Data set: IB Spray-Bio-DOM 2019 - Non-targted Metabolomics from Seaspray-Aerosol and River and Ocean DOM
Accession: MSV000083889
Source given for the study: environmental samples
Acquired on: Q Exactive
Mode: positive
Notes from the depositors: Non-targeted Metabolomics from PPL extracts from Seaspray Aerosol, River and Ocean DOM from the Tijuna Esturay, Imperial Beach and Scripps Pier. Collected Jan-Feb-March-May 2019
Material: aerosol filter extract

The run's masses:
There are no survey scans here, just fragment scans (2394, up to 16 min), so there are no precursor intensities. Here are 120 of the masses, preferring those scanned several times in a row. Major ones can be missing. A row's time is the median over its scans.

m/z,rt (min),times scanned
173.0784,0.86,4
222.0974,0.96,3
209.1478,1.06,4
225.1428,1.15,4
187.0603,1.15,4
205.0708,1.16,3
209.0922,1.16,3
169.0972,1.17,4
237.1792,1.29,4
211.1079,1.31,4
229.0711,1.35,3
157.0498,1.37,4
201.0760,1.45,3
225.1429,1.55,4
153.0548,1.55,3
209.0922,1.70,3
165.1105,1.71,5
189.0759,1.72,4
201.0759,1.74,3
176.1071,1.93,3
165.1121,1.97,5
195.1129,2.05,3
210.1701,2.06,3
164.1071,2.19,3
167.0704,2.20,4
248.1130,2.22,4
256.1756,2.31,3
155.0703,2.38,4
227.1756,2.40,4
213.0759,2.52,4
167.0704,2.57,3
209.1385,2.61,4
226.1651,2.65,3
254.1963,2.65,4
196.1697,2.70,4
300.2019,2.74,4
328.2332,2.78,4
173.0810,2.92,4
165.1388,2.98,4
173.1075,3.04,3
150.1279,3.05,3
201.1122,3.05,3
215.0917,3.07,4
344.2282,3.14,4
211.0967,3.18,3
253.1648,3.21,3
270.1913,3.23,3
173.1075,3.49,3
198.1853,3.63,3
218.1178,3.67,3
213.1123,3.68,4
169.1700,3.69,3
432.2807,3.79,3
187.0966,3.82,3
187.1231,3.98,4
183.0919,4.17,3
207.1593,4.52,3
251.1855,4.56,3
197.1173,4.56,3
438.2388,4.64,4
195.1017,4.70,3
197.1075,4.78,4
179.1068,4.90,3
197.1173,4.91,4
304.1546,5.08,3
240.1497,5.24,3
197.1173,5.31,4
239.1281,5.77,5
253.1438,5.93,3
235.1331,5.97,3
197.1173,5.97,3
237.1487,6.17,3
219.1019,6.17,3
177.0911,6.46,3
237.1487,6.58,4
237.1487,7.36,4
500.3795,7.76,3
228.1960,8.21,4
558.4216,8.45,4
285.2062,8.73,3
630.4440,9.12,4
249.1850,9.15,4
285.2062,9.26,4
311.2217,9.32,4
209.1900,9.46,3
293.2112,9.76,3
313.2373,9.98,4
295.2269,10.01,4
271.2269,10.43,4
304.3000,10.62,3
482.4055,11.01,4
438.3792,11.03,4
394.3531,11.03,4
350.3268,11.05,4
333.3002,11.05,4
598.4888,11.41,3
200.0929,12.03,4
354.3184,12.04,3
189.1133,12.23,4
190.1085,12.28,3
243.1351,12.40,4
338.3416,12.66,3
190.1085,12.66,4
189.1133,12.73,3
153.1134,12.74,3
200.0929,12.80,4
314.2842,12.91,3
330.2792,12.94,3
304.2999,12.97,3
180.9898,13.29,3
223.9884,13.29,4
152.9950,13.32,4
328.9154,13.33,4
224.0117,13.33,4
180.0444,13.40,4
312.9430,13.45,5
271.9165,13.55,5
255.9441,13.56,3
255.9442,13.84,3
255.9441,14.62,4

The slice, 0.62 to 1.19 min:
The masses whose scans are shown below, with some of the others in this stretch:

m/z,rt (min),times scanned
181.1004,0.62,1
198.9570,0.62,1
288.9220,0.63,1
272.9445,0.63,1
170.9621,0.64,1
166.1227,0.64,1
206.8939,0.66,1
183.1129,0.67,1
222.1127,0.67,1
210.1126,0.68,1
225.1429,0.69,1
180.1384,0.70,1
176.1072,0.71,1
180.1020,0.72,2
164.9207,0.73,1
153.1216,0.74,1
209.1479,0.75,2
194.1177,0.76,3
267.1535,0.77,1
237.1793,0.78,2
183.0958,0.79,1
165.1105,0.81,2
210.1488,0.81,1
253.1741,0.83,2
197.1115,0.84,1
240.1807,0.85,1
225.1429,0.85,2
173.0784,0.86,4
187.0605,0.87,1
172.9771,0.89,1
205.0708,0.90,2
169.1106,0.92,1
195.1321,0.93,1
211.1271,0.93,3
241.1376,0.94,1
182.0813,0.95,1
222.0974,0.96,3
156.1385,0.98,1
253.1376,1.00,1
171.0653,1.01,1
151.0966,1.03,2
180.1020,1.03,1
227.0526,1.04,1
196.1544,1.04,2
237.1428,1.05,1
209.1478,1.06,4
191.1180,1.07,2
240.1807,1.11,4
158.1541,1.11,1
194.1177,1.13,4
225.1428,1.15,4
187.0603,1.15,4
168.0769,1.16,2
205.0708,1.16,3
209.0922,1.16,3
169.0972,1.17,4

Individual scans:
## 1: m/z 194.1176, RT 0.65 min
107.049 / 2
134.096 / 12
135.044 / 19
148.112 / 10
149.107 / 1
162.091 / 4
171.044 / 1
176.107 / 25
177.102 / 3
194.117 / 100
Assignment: The ion is C11H16NO2+. Estimated probability 0.99.
Peak formulas, by exact mass: 107.049 C7H7O+ (C4H9NO lost) | 134.096 C9H12N+ (C2H4O2 lost) | 135.044 C8H7O2+ (C3H9N lost) | 148.112 C10H14N+ (CH2O2 lost) | 162.091 C10H12NO+ (CH4O lost) | 176.107 C11H14NO+ (H2O lost) | 194.117 precursor

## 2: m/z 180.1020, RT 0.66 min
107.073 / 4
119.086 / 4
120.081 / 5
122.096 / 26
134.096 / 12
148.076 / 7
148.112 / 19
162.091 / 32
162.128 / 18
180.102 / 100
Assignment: Ion C10H14NO2+, likely [M+H]+ of C10H13NO2; structure open. Estimated probability 0.83.
Peak formulas, by exact mass: 107.073 C7H9N+• | 119.086 C9H11+ (CH3NO2 lost) | 120.081 C8H10N+ (C2H4O2 lost) | 122.096 C8H12N+ (C2H2O2 lost) | 134.096 C9H12N+ (CH2O2 lost) | 148.076 C9H10NO+ (CH4O lost) | 162.091 C10H12NO+ (H2O lost) | 180.102 precursor

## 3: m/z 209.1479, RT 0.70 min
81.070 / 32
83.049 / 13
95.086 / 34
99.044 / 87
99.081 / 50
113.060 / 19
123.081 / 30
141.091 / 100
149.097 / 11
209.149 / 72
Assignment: Formula: undetermined. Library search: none.

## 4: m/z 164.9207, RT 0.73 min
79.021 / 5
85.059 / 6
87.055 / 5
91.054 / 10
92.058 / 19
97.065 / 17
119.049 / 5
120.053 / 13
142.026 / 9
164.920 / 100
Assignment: Formula: undetermined. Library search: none.

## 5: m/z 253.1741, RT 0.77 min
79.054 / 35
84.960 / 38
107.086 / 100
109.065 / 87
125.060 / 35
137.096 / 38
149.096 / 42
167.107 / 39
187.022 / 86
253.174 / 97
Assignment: Low-mass fragments fit 107.086 C8H11+, 79.054 C6H7+. Formula: undetermined. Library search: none.

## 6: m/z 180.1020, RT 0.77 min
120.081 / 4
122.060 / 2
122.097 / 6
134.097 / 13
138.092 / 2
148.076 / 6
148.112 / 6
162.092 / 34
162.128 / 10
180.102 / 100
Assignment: Ion C10H14NO2+, likely [M+H]+ of C10H13NO2; structure open. Estimated probability 0.88.
Peak formulas, by exact mass: 120.081 C8H10N+ (C2H4O2 lost) | 122.060 C7H8NO+ (C3H6O lost) | 122.097 C8H12N+ (C2H2O2 lost) | 134.097 C9H12N+ (CH2O2 lost) | 138.092 C8H12NO+ (C2H2O lost) | 148.076 C9H10NO+ (CH4O lost) | 162.092 C10H12NO+ (H2O lost) | 180.102 precursor
Chance of each structure for C10H13NO2 [M+H]+: fusaric acid, CCCCc1ccc(C(=O)O)nc1 9% | 3-(5-ethyl-2-pyridinyl)propanoic acid, CCc1ccc(CCC(=O)O)nc1 4% | none of these 87%

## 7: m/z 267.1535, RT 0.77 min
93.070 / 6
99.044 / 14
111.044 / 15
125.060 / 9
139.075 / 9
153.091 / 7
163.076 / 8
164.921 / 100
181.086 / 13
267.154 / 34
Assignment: Low-mass fragments fit 93.070 C7H9+. Formula: undetermined. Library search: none.

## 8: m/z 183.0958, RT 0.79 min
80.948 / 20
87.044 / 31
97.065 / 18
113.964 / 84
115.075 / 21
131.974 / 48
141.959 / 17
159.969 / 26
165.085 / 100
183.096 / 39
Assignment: Neutral losses: H2O to 165.085. Formula: undetermined. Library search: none.

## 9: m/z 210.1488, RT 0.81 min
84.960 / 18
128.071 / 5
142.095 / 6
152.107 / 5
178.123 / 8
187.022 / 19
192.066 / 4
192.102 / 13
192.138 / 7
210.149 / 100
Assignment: Tentative composition C12H20NO2+. This ion alone may not settle the call.

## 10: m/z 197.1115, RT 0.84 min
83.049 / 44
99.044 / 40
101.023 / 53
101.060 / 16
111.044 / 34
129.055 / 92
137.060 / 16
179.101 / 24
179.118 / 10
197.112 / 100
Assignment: Neutral losses: H2O to 179.101. Formula: undetermined. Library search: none.

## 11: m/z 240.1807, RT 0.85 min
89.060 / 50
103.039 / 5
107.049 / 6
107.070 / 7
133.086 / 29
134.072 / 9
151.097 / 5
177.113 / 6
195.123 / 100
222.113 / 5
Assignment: Ion C10H26NO5+, likely [M+NH4]+ of C10H22O5; structure open. Estimated probability 0.91. Class: Organooxygen compounds.
Peak formulas, by exact mass: 89.060 C4H9O2+ | 103.039 C4H7O3+ | 107.049 C7H7O+ | 107.070 C4H11O3+ | 151.097 C6H15O4+ (C4H11NO lost) | 177.113 C8H17O4+ | 195.123 C8H19O5+ (C2H7N lost)
Chance of each structure for C10H22O5 [M+NH4]+: 3,6,9,12-Tetraoxatetradecan-1-ol, CCOCCOCCOCCOCCO 43% | none of these 57%

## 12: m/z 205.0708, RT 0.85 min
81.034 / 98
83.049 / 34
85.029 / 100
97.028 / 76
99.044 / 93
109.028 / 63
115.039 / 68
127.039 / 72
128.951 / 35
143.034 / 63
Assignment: The ion is C8H13O6+. Estimated probability 1.00.
Peak formulas, by exact mass: 81.034 C5H5O+ | 83.049 C5H7O+ | 85.029 C4H5O2+ | 97.028 C5H5O2+ | 99.044 C5H7O2+ | 109.028 C6H5O2+ | 115.039 C5H7O3+ (C3H6O3 lost) | 127.039 C6H7O3+ (C2H6O3 lost) | 143.034 C6H7O4+ (C2H6O2 lost)

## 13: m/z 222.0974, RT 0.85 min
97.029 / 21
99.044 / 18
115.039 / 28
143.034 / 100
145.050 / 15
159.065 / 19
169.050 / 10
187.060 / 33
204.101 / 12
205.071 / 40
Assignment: Ion C8H16NO6+, likely [M+NH4]+ of C8H12O6; structure open. Estimated probability 0.97.
Peak formulas, by exact mass: 97.029 C5H5O2+ | 99.044 C5H7O2+ | 115.039 C5H7O3+ | 143.034 C6H7O4+ | 145.050 C6H9O4+ (C2H7NO2 lost) | 159.065 C7H11O4+ (CH5NO2 lost) | 169.050 C8H9O4+ (2 H2O + NH3 lost) | 187.060 C8H11O5+ (H2O + NH3 lost) | 205.071 C8H13O6+ (NH3 lost)

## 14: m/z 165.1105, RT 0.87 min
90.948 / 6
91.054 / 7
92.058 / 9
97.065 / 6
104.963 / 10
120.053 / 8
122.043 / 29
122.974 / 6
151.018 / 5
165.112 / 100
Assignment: Neutral losses: C2H7N to 120.053. Formula: undetermined. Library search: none.

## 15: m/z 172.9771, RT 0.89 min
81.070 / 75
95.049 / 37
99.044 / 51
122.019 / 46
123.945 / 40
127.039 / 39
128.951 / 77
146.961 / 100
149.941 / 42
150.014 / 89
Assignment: Reads as inorganic or metal-containing ion. A better scan would help confirm this. Estimated probability 0.78.

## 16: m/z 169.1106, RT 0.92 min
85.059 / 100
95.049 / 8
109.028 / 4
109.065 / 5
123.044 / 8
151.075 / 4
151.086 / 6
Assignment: Possibly a dimer of the ion at 85.059. Low-mass fragments fit 95.049 C6H7O+. Formula: undetermined. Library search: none.

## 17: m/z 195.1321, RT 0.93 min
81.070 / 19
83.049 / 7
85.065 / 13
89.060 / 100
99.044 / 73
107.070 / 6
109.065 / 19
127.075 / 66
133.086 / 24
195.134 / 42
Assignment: Low-mass fragments fit 107.070 C4H11O3+, 89.060 C4H9O2+. Often a marker: 89.060 (polyethylene glycol unit); isomers are possible. Formula: undetermined. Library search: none.

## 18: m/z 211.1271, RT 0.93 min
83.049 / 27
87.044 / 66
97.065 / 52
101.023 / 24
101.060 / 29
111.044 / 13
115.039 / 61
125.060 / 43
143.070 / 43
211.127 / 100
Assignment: Formula: undetermined. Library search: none.

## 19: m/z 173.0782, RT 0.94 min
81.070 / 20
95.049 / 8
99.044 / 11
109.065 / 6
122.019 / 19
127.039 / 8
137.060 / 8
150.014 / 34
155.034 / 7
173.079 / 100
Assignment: Tentative composition C6H14NaO4+.

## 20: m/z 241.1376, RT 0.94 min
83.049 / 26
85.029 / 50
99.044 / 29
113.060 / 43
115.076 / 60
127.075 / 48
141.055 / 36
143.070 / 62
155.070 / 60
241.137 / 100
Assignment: Low-mass fragments fit 83.049 C5H7O+. Formula: undetermined. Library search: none.

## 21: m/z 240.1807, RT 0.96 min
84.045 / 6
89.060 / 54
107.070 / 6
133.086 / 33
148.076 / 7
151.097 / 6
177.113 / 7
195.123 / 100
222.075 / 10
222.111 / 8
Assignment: Ion C10H26NO5+, likely [M+NH4]+ of C10H22O5; structure open. Estimated probability 0.91. Class: Organooxygen compounds.
Peak formulas, by exact mass: 89.060 C4H9O2+ | 107.070 C4H11O3+ | 151.097 C6H15O4+ (C4H11NO lost) | 177.113 C8H17O4+ | 195.123 C8H19O5+ (C2H7N lost)
Chance of each structure for C10H22O5 [M+NH4]+: 3,6,9,12-Tetraoxatetradecan-1-ol, CCOCCOCCOCCOCCO 43% | none of these 57%

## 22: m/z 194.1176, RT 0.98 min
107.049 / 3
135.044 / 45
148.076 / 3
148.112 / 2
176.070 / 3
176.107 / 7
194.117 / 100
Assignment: Ion C11H16NO2+, likely [M+H]+ of C11H15NO2; structure open. Estimated probability 0.85.
Peak formulas, by exact mass: 107.049 C7H7O+ (C4H9NO lost) | 135.044 C8H7O2+ (C3H9N lost) | 148.076 C9H10NO+ (C2H6O lost) | 148.112 C10H14N+ (CH2O2 lost) | 176.107 C11H14NO+ (H2O lost) | 194.117 precursor
Chance of each structure for C11H15NO2 [M+H]+: 2-phenyl-2-(propylamino)acetic acid, CCCNC(C(=O)O)c1ccccc1 14% | 2-phenyl-2-(trimethylazaniumyl)acetate, C[N+](C)(C)C(C(=O)[O-])c1ccccc1 7% | none of these 79%

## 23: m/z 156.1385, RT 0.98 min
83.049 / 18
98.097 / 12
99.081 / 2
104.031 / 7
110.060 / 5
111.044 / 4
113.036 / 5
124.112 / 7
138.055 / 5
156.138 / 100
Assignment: Ion C9H18NO+, likely [M+H]+ of C9H17NO; structure open. Estimated probability 0.78.
Peak formulas, by exact mass: 83.049 C5H7O+ (C4H11N lost) | 98.097 C6H12N+ (C3H6O lost) | 99.081 C6H11O+ (C3H7N lost) | 124.112 C8H14N+ (CH4O lost) | 156.138 precursor

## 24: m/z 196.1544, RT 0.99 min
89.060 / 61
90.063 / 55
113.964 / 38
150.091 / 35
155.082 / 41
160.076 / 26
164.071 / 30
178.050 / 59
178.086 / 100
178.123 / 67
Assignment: Tentative composition C8H22NO4+. This ion alone may not settle the call.

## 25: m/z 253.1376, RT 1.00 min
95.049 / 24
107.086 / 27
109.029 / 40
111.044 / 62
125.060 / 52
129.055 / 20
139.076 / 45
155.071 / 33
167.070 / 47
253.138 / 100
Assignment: Low-mass fragments fit 107.086 C8H11+, 95.049 C6H7O+. Formula: undetermined. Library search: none.

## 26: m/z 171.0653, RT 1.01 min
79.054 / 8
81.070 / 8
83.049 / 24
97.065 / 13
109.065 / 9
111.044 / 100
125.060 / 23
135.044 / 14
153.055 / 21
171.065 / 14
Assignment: The ion is C8H11O4+. Estimated probability 1.00.
Peak formulas, by exact mass: 79.054 C6H7+ (C2H4O4 lost) | 81.070 C6H9+ (C2H2O4 lost) | 83.049 C5H7O+ (C3H4O3 lost) | 97.065 C6H9O+ (C2H2O3 lost) | 109.065 C7H9O+ (CH2O3 lost) | 111.044 C6H7O2+ (C2H4O2 lost) | 125.060 C7H9O2+ (CH2O2 lost) | 135.044 C8H7O2+ (2 H2O lost) | 153.055 C8H9O3+ (H2O lost) | 171.065 precursor

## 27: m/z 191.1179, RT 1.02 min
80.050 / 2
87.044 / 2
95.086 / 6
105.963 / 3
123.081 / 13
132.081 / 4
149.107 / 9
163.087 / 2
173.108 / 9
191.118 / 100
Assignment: [M+H]+ of C11H14N2O; probably N-Acetylnornicotine, CC(=O)N1CCCC1c1cccnc1 or a near isomer. Estimated probability 0.76.
Peak formulas, by exact mass: 80.050 C5H6N+ | 95.086 C7H11+ (C4H4N2O lost) | 132.081 C9H10N+ (C2H5NO lost) | 149.107 C9H13N2+ (C2H2O lost) | 163.087 C9H11N2O+ (C2H4 lost) | 173.108 C11H13N2+ (H2O lost) | 191.118 precursor
Chance of each structure for C11H14N2O [M+H]+: N-Acetylnornicotine, CC(=O)N1CCCC1c1cccnc1 35% | none of these 65%

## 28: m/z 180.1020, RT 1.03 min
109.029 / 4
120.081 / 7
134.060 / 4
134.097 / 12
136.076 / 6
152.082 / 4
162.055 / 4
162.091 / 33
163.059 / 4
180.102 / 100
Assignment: Ion C10H14NO2+, likely [M+H]+ of C10H13NO2; structure open. Estimated probability 0.90.
Peak formulas, by exact mass: 109.029 C6H5O2+ (C4H9N lost) | 120.081 C8H10N+ (C2H4O2 lost) | 134.060 C8H8NO+ (C2H6O lost) | 134.097 C9H12N+ (CH2O2 lost) | 136.076 C8H10NO+ (C2H4O lost) | 162.091 C10H12NO+ (H2O lost) | 180.102 precursor
Chance of each structure for C10H13NO2 [M+H]+: fusaric acid, CCCCc1ccc(C(=O)O)nc1 19% | 3-(5-ethyl-2-pyridinyl)propanoic acid, CCc1ccc(CCC(=O)O)nc1 4% | none of these 77%

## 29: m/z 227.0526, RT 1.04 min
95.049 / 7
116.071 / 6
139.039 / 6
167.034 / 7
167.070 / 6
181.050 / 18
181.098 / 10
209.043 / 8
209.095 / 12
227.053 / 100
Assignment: Elutes with scan 13, and the two masses fit one molecule, C8H12O6, as [M+NH4]+ there and [M+Na]+ here. That would make the ion C8H12NaO6+.
Peak formulas, by exact mass: 95.049 C6H7O+ | 139.039 C7H7O3+ | 167.034 C8H7O4+ | 209.043 C8H10NaO5+ (H2O lost) | 227.053 precursor

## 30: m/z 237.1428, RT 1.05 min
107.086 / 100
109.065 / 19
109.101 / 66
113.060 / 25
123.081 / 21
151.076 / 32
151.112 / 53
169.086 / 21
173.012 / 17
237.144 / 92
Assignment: Low-mass fragments fit 109.101 C8H13+, 107.086 C8H11+. Formula: undetermined. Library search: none.

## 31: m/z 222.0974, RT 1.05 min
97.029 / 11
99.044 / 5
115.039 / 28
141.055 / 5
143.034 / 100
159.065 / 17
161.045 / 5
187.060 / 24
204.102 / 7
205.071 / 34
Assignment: Ion C8H16NO6+, likely [M+NH4]+ of C8H12O6; structure open. Estimated probability 0.99.
Peak formulas, by exact mass: 97.029 C5H5O2+ | 99.044 C5H7O2+ | 115.039 C5H7O3+ | 141.055 C7H9O3+ | 143.034 C6H7O4+ | 159.065 C7H11O4+ (CH5NO2 lost) | 161.045 C6H9O5+ (C2H7NO lost) | 187.060 C8H11O5+ (H2O + NH3 lost) | 205.071 C8H13O6+ (NH3 lost)

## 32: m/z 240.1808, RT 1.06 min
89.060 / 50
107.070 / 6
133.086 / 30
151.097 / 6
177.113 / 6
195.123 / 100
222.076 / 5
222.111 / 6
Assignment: Ion C10H26NO5+, likely [M+NH4]+ of C10H22O5; structure open. Estimated probability 0.92. Class: Organooxygen compounds.
Peak formulas, by exact mass: 89.060 C4H9O2+ | 107.070 C4H11O3+ | 151.097 C6H15O4+ (C4H11NO lost) | 177.113 C8H17O4+ | 195.123 C8H19O5+ (C2H7N lost)
Chance of each structure for C10H22O5 [M+NH4]+: 3,6,9,12-Tetraoxatetradecan-1-ol, CCOCCOCCOCCOCCO 43% | none of these 57%

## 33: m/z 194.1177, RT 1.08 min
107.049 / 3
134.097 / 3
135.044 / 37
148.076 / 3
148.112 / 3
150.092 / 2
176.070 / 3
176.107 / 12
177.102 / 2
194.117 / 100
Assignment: Ion C11H16NO2+, likely [M+H]+ of C11H15NO2; structure open. Estimated probability 0.83.
Peak formulas, by exact mass: 107.049 C7H7O+ (C4H9NO lost) | 134.097 C9H12N+ (C2H4O2 lost) | 135.044 C8H7O2+ (C3H9N lost) | 148.076 C9H10NO+ (C2H6O lost) | 148.112 C10H14N+ (CH2O2 lost) | 150.092 C9H12NO+ (C2H4O lost) | 176.107 C11H14NO+ (H2O lost) | 194.117 precursor
Chance of each structure for C11H15NO2 [M+H]+: 2-phenyl-2-(propylamino)acetic acid, CCCNC(C(=O)O)c1ccccc1 13% | 2-phenyl-2-(trimethylazaniumyl)acetate, C[N+](C)(C)C(C(=O)[O-])c1ccccc1 7% | none of these 80%

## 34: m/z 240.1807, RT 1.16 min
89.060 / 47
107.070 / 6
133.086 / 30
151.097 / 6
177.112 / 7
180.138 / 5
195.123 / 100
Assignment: Ion C10H26NO5+, likely [M+NH4]+ of C10H22O5; structure open. Estimated probability 0.94. Class: Organooxygen compounds.
Peak formulas, by exact mass: 89.060 C4H9O2+ | 107.070 C4H11O3+ | 151.097 C6H15O4+ (C4H11NO lost) | 177.112 C8H17O4+ | 195.123 C8H19O5+ (C2H7N lost)
Chance of each structure for C10H22O5 [M+NH4]+: 3,6,9,12-Tetraoxatetradecan-1-ol, CCOCCOCCOCCOCCO 43% | none of these 57%

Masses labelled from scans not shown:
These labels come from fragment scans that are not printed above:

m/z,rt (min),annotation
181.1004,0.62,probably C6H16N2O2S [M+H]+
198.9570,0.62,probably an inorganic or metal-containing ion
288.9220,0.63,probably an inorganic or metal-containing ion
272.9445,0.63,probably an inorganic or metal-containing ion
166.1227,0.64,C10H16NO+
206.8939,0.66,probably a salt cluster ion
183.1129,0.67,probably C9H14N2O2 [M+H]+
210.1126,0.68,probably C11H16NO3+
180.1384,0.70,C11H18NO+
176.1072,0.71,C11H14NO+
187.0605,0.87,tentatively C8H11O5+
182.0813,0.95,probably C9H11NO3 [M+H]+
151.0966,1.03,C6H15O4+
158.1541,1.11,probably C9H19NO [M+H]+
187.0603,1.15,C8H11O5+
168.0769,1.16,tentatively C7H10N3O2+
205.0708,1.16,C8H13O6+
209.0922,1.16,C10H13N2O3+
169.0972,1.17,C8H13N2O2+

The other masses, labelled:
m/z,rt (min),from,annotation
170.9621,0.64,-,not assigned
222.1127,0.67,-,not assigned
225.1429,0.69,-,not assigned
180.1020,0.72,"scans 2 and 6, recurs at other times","probably C10H13NO2 [M+H]+ (perhaps background, or a peak's tail)"
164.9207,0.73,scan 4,not assigned
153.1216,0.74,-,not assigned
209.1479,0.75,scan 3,not assigned
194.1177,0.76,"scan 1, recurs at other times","C11H16NO2+ (perhaps background, or a peak's tail)"
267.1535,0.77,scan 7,not assigned
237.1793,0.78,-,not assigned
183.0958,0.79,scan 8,not assigned
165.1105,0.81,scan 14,not assigned
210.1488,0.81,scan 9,tentatively C12H20NO2+
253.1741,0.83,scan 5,not assigned
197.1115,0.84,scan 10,not assigned
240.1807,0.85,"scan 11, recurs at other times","probably C10H22O5 [M+NH4]+ (perhaps background, or a peak's tail)"
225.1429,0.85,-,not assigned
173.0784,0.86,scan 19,tentatively C6H14NaO4+
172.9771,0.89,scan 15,probably an inorganic or metal-containing ion
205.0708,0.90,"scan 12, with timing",probably [M+H]+ of the molecule that gives 222.0974 (C8H12O6)
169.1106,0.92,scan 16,not assigned
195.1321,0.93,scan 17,not assigned
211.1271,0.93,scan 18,not assigned
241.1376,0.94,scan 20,not assigned
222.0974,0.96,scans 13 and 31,probably C8H12O6 [M+NH4]+
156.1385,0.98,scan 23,probably C9H17NO [M+H]+
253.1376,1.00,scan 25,not assigned
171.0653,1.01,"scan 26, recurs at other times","C8H11O4+ (perhaps background, or a peak's tail)"
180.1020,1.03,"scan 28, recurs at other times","probably C10H13NO2 [M+H]+ (perhaps background, or a peak's tail)"
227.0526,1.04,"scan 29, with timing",probably [M+Na]+ of the molecule that gives 222.0974 (C8H12O6)
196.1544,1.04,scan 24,tentatively C8H22NO4+
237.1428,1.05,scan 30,not assigned
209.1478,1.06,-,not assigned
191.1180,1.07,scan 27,"likely N-Acetylnornicotine or an isomer, C11H14N2O [M+H]+"
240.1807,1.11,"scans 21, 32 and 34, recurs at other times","probably C10H22O5 [M+NH4]+ (perhaps background, or a peak's tail)"
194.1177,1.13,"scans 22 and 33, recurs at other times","probably C11H15NO2 [M+H]+ (perhaps background, or a peak's tail)"
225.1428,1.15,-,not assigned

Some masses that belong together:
- At 0.96 min, 3 masses probably come from one molecule, C8H12O6: 222.0974 [M+NH4]+, 205.0708 [M+H]+ and 227.0526 [M+Na]+.